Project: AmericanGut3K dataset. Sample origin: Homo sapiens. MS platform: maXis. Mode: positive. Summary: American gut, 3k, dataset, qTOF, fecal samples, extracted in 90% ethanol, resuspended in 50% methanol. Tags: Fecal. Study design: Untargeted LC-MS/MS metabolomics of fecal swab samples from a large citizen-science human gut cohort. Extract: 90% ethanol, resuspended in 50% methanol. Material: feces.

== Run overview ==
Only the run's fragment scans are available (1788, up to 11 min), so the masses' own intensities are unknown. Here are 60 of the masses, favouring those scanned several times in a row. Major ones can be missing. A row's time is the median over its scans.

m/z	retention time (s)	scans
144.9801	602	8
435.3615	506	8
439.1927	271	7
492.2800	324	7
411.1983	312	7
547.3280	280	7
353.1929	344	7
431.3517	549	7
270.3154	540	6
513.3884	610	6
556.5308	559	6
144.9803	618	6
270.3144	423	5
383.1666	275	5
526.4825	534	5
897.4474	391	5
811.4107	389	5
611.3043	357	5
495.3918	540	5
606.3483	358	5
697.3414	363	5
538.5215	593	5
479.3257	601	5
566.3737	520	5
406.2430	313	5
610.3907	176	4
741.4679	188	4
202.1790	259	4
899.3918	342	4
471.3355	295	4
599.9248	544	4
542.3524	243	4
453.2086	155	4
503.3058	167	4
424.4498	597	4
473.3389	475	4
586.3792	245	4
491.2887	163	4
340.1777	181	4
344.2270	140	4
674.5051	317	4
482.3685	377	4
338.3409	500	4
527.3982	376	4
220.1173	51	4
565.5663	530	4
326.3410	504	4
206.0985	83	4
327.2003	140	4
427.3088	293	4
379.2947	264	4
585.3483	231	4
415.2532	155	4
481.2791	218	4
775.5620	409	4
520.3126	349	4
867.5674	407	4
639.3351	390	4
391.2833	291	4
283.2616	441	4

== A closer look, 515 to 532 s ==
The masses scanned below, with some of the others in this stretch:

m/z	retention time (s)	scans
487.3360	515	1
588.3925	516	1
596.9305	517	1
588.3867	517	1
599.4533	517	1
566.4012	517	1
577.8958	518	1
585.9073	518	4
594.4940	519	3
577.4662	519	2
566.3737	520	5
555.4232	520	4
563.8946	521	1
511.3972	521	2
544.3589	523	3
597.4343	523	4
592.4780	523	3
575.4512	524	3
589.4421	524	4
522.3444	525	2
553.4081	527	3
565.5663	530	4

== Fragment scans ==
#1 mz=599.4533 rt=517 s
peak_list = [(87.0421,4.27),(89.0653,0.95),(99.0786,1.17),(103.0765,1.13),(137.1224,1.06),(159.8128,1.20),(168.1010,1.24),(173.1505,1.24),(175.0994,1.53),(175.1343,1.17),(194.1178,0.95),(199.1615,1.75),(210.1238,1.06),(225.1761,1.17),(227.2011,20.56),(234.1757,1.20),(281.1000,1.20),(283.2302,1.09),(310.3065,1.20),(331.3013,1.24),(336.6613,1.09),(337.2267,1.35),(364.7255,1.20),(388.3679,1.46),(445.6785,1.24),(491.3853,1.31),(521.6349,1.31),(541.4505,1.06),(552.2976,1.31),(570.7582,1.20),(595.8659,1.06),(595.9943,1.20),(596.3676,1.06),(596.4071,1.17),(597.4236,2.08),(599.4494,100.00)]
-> Ion formula probably C34H63O8+. This scan alone may not settle the call.
Assigned peaks: 227.2011 = C14H27O2+ | 281.1000 = C14H17O6+ | 599.4494 = C34H63O8+ (precursor)

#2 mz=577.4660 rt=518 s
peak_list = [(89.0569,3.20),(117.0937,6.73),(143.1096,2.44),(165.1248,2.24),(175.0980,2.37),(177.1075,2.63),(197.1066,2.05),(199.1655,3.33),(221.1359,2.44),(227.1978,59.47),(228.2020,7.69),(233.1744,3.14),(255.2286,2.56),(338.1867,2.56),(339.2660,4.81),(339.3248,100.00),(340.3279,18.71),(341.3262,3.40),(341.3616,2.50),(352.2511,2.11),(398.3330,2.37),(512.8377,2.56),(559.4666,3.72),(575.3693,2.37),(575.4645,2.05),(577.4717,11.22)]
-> Ion formula probably C32H65O8+. This scan alone may not settle the call.
Assigned peaks: 339.3248 = C22H43O2+ | 577.4717 = C32H65O8+ (precursor)
Structure candidates for C32H64O8 [M+H]+, most likely first: CCCCCCCCCCCCCCCCCC(=O)OCCCCOCCOCCOCCOCCOCCO: 10% | CCCCCCCCC=CCCCCCCCCOCCOCCOCCOCCOCCOCCOCCO: 3% | other: 87%

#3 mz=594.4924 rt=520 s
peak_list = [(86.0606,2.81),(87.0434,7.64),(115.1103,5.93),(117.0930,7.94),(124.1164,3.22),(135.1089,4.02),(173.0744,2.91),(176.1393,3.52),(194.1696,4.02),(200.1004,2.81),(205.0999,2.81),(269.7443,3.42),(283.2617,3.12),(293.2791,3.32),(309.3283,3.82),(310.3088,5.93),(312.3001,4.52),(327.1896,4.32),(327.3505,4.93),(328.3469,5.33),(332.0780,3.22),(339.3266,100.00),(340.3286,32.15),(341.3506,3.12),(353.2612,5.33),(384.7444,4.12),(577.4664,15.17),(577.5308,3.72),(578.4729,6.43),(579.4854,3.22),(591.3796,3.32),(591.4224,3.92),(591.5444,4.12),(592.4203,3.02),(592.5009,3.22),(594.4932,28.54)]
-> Ion formula probably C32H68NO8+. This ion alone may not settle the call. Some main peaks are unassigned, so the spectrum may be mixed.

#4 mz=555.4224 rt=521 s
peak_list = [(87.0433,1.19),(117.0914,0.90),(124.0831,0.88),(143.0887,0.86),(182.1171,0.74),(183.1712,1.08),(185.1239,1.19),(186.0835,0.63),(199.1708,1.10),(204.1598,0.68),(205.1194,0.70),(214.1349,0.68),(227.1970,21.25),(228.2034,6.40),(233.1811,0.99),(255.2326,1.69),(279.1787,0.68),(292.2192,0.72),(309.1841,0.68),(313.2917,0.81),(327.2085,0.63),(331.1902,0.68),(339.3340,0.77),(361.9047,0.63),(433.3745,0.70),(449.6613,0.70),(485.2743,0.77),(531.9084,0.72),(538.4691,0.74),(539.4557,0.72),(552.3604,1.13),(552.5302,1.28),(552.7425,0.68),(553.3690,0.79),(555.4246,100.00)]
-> Composition C30H60NaO7+; not identified further. This scan alone may not settle the call.

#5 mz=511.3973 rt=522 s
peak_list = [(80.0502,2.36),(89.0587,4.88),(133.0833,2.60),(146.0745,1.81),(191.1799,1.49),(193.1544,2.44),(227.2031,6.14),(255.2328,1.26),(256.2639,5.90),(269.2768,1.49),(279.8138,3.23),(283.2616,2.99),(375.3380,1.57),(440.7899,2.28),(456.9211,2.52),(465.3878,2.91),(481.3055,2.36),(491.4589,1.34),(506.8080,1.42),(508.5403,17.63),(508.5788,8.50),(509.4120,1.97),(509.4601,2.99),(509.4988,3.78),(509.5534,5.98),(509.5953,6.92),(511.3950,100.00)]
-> Ion formula probably C28H56NaO6+. This scan alone may not settle the call.

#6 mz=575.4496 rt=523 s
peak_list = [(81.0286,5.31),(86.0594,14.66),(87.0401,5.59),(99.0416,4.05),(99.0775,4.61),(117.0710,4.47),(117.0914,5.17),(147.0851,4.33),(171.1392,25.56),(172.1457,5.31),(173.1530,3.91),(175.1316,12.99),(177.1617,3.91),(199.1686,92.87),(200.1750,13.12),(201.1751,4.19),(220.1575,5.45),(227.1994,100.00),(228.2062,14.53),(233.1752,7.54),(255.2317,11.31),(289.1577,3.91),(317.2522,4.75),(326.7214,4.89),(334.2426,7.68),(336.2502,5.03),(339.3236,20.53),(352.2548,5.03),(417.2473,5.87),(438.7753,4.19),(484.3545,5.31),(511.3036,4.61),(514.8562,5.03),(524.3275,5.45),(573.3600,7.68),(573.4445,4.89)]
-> Ion formula probably C32H63O8+.
Assigned peaks: 117.0914 = C6H13O2+ | 175.1316 = C9H19O3+ | 199.1686 = C12H23O2+ | 227.1994 = C14H27O2+ | 233.1752 = C12H25O4+ | 255.2317 = C16H31O2+ | 339.3236 = C22H43O2+
Structure candidates for C32H62O8 [M+H]+, most likely first: CCCCCCCCCCCC(=O)OCCOCCOCCOCCOCCOC(=O)CCCCCCCCC: 46% | other: 54%

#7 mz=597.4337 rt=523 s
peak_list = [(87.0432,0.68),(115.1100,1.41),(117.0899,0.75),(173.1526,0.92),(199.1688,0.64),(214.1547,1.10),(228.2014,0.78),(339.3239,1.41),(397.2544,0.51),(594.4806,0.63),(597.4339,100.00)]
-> Ion formula probably C32H62NaO8+. This ion alone may not settle the call.
Assigned peaks: 87.0432 = C4H7O2+ | 117.0899 = C6H13O2+ | 173.1526 = C10H21O2+ | 199.1688 = C12H23O2+ | 339.3239 = C22H43O2+ | 397.2544 = C20H38NaO6+ | 597.4339 = C32H62NaO8+ (precursor)

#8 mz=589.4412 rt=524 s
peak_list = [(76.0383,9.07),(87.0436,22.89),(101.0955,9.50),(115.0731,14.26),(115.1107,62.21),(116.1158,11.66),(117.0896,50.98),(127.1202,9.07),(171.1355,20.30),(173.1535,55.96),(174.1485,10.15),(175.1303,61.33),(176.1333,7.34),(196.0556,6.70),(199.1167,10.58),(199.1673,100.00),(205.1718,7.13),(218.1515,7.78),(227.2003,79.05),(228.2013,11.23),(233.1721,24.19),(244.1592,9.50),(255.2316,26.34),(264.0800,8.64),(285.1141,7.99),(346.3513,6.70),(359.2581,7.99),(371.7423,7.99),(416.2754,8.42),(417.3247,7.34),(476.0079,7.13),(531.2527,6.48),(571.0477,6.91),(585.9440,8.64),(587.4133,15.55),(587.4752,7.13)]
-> By mass alone: 87.0436 C4H7O2+, 76.0383 C2H6NO2+. No formula scored well. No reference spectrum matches.

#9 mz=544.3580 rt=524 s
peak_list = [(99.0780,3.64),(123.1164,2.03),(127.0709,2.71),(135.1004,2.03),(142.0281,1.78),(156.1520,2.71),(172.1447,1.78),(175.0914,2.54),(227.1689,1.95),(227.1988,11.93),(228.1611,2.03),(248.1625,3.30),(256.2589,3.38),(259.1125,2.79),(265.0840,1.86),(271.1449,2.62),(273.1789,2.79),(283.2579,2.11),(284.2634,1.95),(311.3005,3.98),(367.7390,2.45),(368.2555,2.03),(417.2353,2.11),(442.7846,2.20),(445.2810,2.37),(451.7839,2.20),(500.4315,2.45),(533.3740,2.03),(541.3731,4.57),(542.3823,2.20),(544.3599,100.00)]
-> By mass alone: 135.1004 C6H15O3+, 123.1164 C9H15+. No formula scored well. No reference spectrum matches.

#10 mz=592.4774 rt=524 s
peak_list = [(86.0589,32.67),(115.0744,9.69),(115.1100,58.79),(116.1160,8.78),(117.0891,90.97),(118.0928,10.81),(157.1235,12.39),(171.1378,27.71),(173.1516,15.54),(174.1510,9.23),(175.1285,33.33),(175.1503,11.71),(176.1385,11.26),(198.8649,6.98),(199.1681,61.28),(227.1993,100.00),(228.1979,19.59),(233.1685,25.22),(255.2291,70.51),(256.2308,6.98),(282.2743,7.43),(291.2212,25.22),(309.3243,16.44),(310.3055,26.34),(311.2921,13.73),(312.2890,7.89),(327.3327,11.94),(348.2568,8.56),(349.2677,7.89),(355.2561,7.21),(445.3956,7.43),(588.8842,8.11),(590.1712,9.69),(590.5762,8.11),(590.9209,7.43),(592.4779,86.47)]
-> Ion formula probably C32H66NO8+. This ion alone may not settle the call.

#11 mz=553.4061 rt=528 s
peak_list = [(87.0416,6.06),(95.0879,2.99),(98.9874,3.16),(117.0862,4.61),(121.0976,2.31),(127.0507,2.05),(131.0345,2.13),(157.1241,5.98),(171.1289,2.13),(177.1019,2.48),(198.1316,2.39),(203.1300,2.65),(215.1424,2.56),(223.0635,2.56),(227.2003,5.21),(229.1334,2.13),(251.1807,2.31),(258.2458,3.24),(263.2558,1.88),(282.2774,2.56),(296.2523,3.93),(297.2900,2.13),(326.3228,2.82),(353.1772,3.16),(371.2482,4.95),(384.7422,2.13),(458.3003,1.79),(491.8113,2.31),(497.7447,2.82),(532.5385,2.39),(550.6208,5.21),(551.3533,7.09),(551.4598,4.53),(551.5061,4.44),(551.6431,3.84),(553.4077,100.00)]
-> Ion formula probably C30H58NaO7+. This ion alone may not settle the call.

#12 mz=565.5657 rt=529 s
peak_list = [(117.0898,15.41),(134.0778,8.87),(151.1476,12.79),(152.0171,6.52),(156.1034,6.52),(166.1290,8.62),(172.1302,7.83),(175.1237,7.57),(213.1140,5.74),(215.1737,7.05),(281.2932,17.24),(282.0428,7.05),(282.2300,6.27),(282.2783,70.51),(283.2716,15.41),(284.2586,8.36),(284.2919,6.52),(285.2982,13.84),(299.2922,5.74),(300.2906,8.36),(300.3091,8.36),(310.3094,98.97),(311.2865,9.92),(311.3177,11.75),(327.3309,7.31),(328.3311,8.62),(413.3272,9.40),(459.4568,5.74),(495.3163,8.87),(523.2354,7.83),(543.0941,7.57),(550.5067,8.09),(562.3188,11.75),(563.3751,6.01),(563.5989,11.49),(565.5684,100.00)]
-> Ion formula probably C36H73N2O2+.
Assigned peaks: 117.0898 = C6H13O2+ | 151.1476 = C11H19+ | 215.1737 = C11H23N2O2+ | 281.2932 = C18H37N2+ | 282.2783 = C18H36NO+ | 284.2586 = C17H34NO2+ | 299.2922 = C19H39O2+ | 300.2906 = C18H38NO2+ | 310.3094 = C20H40NO+ | 565.5684 = C36H73N2O2+ (precursor)
Structure candidates for C36H72N2O2 [M+H]+, most likely first: N-[2-(hexadecanoylamino)ethyl]octadecanamide, CCCCCCCCCCCCCCCCCC(=O)NCCNC(=O)CCCCCCCCCCCCCCC: 20% | N-[4-(hexadecanoylamino)butyl]hexadecanamide, CCCCCCCCCCCCCCCC(=O)NCCCCNC(=O)CCCCCCCCCCCCCCC: 8% | other: 72%

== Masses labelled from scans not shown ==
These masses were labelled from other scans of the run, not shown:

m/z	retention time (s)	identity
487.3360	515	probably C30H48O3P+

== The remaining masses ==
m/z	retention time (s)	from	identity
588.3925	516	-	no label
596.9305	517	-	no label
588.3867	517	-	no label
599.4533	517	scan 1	tentatively C34H63O8+
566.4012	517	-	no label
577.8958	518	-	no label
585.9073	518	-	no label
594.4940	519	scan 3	tentatively C32H68NO8+ (the spectrum may be mixed)
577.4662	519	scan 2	tentatively C32H65O8+
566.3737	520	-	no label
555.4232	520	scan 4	probably C30H60NaO7+
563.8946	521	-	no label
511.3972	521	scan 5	tentatively C28H56NaO6+
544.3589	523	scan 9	no label
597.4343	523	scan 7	tentatively C32H62NaO8+
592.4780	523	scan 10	tentatively C32H66NO8+
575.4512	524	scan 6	tentatively C32H63O8+
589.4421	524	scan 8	no label
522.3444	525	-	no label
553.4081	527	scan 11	tentatively C30H58NaO7+
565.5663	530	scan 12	tentatively C36H73N2O2+